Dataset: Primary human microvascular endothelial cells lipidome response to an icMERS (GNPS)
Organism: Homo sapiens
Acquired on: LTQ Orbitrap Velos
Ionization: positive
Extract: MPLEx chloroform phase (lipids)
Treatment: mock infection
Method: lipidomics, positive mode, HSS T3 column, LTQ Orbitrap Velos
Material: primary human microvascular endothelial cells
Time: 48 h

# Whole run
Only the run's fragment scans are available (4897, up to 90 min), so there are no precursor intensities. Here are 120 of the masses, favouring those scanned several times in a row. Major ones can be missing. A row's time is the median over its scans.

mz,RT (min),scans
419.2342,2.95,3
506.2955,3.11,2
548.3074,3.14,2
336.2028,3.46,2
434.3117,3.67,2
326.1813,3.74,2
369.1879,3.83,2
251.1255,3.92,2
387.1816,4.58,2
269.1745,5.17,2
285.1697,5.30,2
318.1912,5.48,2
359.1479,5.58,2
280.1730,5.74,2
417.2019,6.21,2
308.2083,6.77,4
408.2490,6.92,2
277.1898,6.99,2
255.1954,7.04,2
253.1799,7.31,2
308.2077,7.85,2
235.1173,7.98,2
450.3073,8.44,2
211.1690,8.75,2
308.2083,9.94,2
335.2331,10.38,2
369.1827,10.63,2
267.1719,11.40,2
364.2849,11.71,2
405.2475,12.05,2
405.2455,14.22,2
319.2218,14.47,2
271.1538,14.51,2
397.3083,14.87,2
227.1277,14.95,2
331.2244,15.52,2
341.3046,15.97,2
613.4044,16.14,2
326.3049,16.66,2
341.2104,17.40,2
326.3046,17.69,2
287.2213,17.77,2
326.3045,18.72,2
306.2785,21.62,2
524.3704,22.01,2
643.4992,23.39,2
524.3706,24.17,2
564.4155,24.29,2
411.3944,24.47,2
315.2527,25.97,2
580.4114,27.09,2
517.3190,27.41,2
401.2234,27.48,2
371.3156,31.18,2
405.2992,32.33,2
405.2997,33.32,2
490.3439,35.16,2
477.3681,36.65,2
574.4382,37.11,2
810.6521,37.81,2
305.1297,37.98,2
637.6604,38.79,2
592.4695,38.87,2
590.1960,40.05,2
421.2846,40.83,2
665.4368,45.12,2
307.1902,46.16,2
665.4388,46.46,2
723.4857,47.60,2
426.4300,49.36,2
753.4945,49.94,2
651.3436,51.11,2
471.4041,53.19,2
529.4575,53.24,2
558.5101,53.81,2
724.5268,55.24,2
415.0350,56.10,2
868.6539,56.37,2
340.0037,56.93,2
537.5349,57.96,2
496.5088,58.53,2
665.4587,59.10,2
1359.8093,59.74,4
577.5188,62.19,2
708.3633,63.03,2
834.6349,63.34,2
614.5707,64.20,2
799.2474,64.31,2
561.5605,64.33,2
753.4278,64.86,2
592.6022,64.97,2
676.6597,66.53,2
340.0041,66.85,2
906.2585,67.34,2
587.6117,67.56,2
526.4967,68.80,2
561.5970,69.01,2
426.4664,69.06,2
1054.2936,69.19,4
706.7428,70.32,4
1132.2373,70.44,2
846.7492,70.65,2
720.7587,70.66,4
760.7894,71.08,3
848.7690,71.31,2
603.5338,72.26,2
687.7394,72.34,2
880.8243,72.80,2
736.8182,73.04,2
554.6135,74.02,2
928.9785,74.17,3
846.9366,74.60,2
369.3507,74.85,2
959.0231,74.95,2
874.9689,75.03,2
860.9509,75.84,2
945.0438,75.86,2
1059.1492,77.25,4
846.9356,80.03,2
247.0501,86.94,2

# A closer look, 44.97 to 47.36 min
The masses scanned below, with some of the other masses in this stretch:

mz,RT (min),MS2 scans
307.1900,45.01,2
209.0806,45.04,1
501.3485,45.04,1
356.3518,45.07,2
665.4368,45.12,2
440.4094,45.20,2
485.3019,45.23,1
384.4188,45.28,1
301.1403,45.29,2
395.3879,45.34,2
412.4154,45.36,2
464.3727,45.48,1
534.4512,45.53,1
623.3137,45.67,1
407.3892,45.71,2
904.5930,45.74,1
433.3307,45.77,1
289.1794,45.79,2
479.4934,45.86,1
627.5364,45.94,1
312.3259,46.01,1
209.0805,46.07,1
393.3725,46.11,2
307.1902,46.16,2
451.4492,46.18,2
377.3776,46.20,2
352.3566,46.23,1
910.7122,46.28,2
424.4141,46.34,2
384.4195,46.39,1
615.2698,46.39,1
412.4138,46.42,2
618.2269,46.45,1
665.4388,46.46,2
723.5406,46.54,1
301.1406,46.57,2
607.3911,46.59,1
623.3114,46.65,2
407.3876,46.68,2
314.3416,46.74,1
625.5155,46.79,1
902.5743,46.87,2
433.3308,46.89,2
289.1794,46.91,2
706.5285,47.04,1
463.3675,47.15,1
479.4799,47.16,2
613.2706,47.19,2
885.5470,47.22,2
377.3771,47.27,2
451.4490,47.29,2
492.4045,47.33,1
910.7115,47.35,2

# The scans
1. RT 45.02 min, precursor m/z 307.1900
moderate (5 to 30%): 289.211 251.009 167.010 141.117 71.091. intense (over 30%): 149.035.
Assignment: The ion is C18H27O4+. A better scan would help confirm this. Some main peaks are unassigned, so the spectrum may be mixed.

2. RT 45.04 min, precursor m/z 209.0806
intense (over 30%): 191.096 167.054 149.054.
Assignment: Ion formula probably C11H13O4+. A better scan would help confirm this. Some main peaks are unassigned, so the spectrum may be mixed.

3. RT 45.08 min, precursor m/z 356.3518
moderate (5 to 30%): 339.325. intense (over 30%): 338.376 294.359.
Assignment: Ion formula probably C22H46NO2+. Some main peaks are unassigned, so the spectrum may be mixed.

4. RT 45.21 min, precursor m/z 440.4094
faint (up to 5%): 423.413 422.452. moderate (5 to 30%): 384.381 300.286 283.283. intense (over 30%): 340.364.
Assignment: The ion is C27H54NO3+. A better scan would help confirm this. Some main peaks are unassigned, so the spectrum may be mixed.

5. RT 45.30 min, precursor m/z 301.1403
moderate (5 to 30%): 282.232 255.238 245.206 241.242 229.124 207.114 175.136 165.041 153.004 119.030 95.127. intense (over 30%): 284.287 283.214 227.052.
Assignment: Ion formula probably C16H22NaO4+. A better scan would help confirm this. Some main peaks are unassigned, so the spectrum may be mixed.

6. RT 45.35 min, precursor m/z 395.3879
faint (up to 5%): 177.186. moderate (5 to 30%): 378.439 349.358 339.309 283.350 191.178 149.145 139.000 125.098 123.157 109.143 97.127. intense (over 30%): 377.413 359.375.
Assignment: The ion is C26H51O2+. A better scan would help confirm this. Some main peaks are unassigned, so the spectrum may be mixed.

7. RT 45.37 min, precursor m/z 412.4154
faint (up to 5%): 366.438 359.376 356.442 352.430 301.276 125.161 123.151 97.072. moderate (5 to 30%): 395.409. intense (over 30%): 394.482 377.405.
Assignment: Ion formula probably C26H54NO2+. A better scan would help confirm this. Some main peaks are unassigned, so the spectrum may be mixed.

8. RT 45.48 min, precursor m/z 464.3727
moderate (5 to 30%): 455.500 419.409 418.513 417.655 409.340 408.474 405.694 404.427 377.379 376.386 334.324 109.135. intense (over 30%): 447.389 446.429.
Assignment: Ion formula probably C28H50NO4+. A better scan would help confirm this. Some main peaks are unassigned, so the spectrum may be mixed.

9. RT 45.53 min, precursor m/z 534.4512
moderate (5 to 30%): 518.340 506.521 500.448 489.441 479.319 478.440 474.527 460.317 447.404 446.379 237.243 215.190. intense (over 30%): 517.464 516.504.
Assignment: Ion formula probably C33H60NO4+. A better scan would help confirm this. Some main peaks are unassigned, so the spectrum may be mixed.

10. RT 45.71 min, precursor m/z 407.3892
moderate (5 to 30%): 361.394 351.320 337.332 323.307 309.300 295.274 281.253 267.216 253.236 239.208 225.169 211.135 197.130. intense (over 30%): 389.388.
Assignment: The ion is C27H51O2+. A better scan would help confirm this. Some main peaks are unassigned, so the spectrum may be mixed.

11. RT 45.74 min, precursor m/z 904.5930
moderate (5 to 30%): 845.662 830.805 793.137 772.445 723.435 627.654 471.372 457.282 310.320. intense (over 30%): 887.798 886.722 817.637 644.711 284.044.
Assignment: Ion formula probably C47H87NO13P+. A better scan would help confirm this. Some main peaks are unassigned, so the spectrum may be mixed.

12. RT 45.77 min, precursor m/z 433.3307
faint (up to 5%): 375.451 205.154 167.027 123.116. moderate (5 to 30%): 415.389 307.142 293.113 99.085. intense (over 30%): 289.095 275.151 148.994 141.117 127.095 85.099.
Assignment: Ion formula probably C27H45O4+. A better scan would help confirm this. Some main peaks are unassigned, so the spectrum may be mixed.

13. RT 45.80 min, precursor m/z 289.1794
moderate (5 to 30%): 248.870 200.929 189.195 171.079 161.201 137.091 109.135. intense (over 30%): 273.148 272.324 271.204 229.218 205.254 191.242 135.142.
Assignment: Ion formula probably C18H25O3+. This ion alone may not settle the call. Some main peaks are unassigned, so the spectrum may be mixed.

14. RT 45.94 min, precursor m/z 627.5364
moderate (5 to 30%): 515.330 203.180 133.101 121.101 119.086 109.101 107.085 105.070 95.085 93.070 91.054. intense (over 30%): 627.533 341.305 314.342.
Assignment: Ion formula probably C41H71O4+. A better scan would help confirm this.
Peak assignments: 627.533 = precursor; 341.305 = C21H41O3+; 203.180 = C15H23+; 133.101 = C10H13+; 121.101 = C9H13+; 119.086 = C9H11+; 109.101 = C8H13+; 107.085 = C8H11+; 105.070 = C8H9+; 95.085 = C7H11+; 93.070 = C7H9+; 91.054 = C7H7+

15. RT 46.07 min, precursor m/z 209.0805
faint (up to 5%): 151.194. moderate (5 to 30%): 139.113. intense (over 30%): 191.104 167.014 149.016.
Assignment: Ion formula probably C11H13O4+. A better scan would help confirm this. Some main peaks are unassigned, so the spectrum may be mixed.

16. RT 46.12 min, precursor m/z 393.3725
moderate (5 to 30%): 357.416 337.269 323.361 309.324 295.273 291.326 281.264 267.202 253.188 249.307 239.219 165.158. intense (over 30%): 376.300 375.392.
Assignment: Ion formula probably C26H49O2+. A better scan would help confirm this. Some main peaks are unassigned, so the spectrum may be mixed.

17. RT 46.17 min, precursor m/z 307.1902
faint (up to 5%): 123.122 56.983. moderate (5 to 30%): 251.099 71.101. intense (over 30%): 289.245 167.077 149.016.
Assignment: The ion is C18H27O4+. A better scan would help confirm this. Some main peaks are unassigned, so the spectrum may be mixed.

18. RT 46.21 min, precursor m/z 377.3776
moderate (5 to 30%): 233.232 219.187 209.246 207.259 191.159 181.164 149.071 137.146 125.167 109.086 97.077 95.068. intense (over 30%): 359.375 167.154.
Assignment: Ion formula probably C26H49O+. A better scan would help confirm this. Some main peaks are unassigned, so the spectrum may be mixed.

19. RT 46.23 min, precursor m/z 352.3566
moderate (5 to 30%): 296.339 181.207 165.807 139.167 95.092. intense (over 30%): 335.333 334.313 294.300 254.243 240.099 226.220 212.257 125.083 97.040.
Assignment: Fragments with one fitting formula: 97.040 C4H5N2O+. No formula scored well. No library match.

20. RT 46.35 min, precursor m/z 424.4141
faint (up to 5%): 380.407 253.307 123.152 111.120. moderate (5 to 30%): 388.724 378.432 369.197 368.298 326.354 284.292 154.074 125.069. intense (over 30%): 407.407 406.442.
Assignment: Ion formula probably C27H54NO2+. This ion alone may not settle the call. Some main peaks are unassigned, so the spectrum may be mixed.

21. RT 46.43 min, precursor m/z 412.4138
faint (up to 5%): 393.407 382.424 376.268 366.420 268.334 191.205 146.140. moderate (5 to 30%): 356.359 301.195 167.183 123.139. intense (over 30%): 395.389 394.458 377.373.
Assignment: Ion formula probably C26H54NO2+. A better scan would help confirm this.

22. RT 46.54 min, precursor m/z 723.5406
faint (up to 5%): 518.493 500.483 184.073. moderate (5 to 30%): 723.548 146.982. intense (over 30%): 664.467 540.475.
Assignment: Tentatively the lipid SM 34:2;O2 (C39H77N2O6P, [M+Na]+).
Peak assignments: 723.548 = precursor; 664.467 = C36H68NNaO6P+; 146.982 = C2H5NaO4P+

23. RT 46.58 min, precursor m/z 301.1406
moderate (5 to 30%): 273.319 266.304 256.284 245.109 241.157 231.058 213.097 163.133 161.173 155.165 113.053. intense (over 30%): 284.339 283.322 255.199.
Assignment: Ion formula probably C16H22NaO4+. Some main peaks are unassigned, so the spectrum may be mixed.

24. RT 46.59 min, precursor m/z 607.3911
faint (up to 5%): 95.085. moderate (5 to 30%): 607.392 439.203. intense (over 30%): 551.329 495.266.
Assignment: C38H56O4P+; most likely C38H55O4P as [M+H]+. No structure assigned.
Peak assignments: 607.392 = precursor; 551.329 = C34H48O4P+; 495.266 = C30H40O4P+; 439.203 = C26H32O4P+
Possible structures for C38H55O4P [M+H]+ (probability): CC(C)(C)c1ccc(OP(=O)(Oc2ccc(C(C)(C)C)cc2C(C)(C)C)Oc2ccc(C(C)(C)C)cc2C(C)(C)C)cc1 (in silico), p=0.16; (2-tert-butylphenyl) bis(2,4-ditert-butylphenyl) phosphate, CC(C)(C)c1ccc(OP(=O)(Oc2ccccc2C(C)(C)C)Oc2ccc(C(C)(C)C)cc2C(C)(C)C)c(C(C)(C)C)c1, p=0.04; other, p=0.80

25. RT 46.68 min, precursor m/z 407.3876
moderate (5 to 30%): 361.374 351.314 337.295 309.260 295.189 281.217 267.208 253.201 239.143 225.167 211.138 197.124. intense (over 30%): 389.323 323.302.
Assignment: The ion is C27H51O2+. A better scan would help confirm this. Some main peaks are unassigned, so the spectrum may be mixed.

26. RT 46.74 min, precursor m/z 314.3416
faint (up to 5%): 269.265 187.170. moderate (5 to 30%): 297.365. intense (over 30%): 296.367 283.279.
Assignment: Ion formula probably C20H44NO+. Some main peaks are unassigned, so the spectrum may be mixed.

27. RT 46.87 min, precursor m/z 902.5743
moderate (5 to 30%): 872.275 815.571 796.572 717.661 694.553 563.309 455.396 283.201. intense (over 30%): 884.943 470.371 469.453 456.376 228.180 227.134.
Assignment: Ion formula probably C47H85NO13P+. This ion alone may not settle the call.

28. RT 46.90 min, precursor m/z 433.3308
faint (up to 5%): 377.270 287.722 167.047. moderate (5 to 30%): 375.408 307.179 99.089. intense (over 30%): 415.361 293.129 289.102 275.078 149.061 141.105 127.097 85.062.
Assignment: The ion is C27H45O4+. A better scan would help confirm this. Some main peaks are unassigned, so the spectrum may be mixed.

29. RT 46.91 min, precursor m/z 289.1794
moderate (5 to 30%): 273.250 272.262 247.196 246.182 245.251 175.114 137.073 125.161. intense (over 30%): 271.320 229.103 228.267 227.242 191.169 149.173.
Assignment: The ion is C18H25O3+. A better scan would help confirm this. Some main peaks are unassigned, so the spectrum may be mixed.

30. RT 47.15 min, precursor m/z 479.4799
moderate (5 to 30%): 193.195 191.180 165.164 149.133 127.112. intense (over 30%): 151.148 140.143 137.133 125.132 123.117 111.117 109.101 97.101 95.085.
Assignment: Fragments with one fitting formula: 165.164 C12H21+, 151.148 C11H19+, 149.133 C11H17+, 140.143 C9H18N+, 137.133 C10H17+, 125.132 C9H17+, 123.117 C9H15+, 111.117 C8H15+, 109.101 C8H13+, 97.101 C7H13+, 95.085 C7H11+. No formula scored well. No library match.

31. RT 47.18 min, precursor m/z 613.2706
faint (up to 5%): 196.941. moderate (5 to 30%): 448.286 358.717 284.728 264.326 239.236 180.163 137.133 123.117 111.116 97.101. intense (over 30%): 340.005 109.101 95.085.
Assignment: Fragments with one fitting formula: 137.133 C10H17+, 123.117 C9H15+, 111.116 C8H15+, 109.101 C8H13+, 97.101 C7H13+, 95.085 C7H11+. No formula scored well. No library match.

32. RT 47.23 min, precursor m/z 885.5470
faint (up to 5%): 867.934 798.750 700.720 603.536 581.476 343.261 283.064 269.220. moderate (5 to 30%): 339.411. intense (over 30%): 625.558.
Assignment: C47H82O13P+; most likely C47H81O13P as [M+H]+. No structure assigned. Class: Glycerophospholipids. A better scan would help confirm this.
Peak assignments: 625.558 = C42H73O3+

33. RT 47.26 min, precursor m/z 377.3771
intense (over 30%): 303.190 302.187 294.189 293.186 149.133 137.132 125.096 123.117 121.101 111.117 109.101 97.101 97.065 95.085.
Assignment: Ion formula probably C26H49O+.
Peak assignments: 149.133 = C11H17+; 137.132 = C10H17+; 125.096 = C8H13O+; 123.117 = C9H15+; 121.101 = C9H13+; 111.117 = C8H15+; 109.101 = C8H13+; 97.101 = C7H13+; 97.065 = C6H9O+; 95.085 = C7H11+

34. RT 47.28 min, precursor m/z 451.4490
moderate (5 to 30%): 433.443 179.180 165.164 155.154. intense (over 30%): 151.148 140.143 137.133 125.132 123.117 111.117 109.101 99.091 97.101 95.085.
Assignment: Fragments with one fitting formula: 165.164 C12H21+, 155.154 C9H19N2+, 151.148 C11H19+, 140.143 C9H18N+, 137.133 C10H17+, 125.132 C9H17+, 123.117 C9H15+, 111.117 C8H15+, 109.101 C8H13+, 99.091 C5H11N2+, 97.101 C7H13+, 95.085 C7H11+. No formula scored well. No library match.

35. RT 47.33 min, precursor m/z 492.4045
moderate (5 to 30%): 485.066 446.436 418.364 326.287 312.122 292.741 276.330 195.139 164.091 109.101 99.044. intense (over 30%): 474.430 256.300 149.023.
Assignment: Ion formula probably C30H54NO4+. A better scan would help confirm this.
Peak assignments: 256.300 = C17H38N+; 164.091 = C6H14NO4+; 149.023 = C8H5O3+; 109.101 = C8H13+; 99.044 = C5H7O2+

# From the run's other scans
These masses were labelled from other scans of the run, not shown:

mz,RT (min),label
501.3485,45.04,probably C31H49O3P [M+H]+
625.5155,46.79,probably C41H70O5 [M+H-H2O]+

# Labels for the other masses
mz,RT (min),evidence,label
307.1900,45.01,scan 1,probably C18H27O4+ (the spectrum may be mixed)
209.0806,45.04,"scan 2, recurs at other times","tentatively C11H13O4+ (the spectrum may be mixed) (perhaps background, or a peak's tail)"
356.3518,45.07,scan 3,tentatively C22H46NO2+ (the spectrum may be mixed)
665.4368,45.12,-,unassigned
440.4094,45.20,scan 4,probably C27H54NO3+ (the spectrum may be mixed)
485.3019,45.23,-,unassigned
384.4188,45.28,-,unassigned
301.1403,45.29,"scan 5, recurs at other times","tentatively C16H22NaO4+ (the spectrum may be mixed) (perhaps background, or a peak's tail)"
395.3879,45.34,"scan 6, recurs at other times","probably C26H51O2+ (the spectrum may be mixed) (perhaps background, or a peak's tail)"
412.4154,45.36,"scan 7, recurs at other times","tentatively C26H54NO2+ (the spectrum may be mixed) (perhaps background, or a peak's tail)"
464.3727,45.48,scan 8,tentatively C28H50NO4+ (the spectrum may be mixed)
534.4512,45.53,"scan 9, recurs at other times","tentatively C33H60NO4+ (the spectrum may be mixed) (perhaps background, or a peak's tail)"
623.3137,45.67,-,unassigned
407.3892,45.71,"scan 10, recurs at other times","probably C27H51O2+ (the spectrum may be mixed) (perhaps background, or a peak's tail)"
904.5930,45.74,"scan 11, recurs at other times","tentatively C47H87NO13P+ (the spectrum may be mixed) (perhaps background, or a peak's tail)"
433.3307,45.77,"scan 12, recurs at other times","tentatively C27H45O4+ (the spectrum may be mixed) (perhaps background, or a peak's tail)"
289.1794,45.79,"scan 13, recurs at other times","tentatively C18H25O3+ (the spectrum may be mixed) (perhaps background, or a peak's tail)"
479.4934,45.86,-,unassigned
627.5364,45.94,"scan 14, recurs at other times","tentatively C41H71O4+ (perhaps background, or a peak's tail)"
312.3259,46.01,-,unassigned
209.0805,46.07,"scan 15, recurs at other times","tentatively C11H13O4+ (the spectrum may be mixed) (perhaps background, or a peak's tail)"
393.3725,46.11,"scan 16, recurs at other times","tentatively C26H49O2+ (the spectrum may be mixed) (perhaps background, or a peak's tail)"
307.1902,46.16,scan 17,probably C18H27O4+ (the spectrum may be mixed)
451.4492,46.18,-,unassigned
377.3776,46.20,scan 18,tentatively C26H49O+ (the spectrum may be mixed)
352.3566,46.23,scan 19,unassigned
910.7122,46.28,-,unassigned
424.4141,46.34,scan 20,tentatively C27H54NO2+ (the spectrum may be mixed)
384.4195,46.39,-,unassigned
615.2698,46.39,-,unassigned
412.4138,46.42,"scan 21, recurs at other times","tentatively C26H54NO2+ (perhaps background, or a peak's tail)"
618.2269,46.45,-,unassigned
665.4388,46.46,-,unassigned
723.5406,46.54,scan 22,"tentatively SM 34:2;O2, C39H77N2O6P [M+Na]+"
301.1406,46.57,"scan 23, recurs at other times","tentatively C16H22NaO4+ (the spectrum may be mixed) (perhaps background, or a peak's tail)"
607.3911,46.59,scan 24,probably C38H55O4P [M+H]+
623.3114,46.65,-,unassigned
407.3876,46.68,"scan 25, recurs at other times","probably C27H51O2+ (the spectrum may be mixed) (perhaps background, or a peak's tail)"
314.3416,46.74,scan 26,tentatively C20H44NO+ (the spectrum may be mixed)
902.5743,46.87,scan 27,tentatively C47H85NO13P+
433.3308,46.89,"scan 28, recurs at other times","probably C27H45O4+ (the spectrum may be mixed) (perhaps background, or a peak's tail)"
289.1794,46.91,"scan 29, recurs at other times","probably C18H25O3+ (the spectrum may be mixed) (perhaps background, or a peak's tail)"
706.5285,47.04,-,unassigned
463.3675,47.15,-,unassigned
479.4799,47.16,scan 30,unassigned
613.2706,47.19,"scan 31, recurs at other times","unassigned (perhaps background, or a peak's tail)"
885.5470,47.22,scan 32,probably C47H81O13P [M+H]+
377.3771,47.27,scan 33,tentatively C26H49O+
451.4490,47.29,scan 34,unassigned
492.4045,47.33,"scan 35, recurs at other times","tentatively C30H54NO4+ (perhaps background, or a peak's tail)"
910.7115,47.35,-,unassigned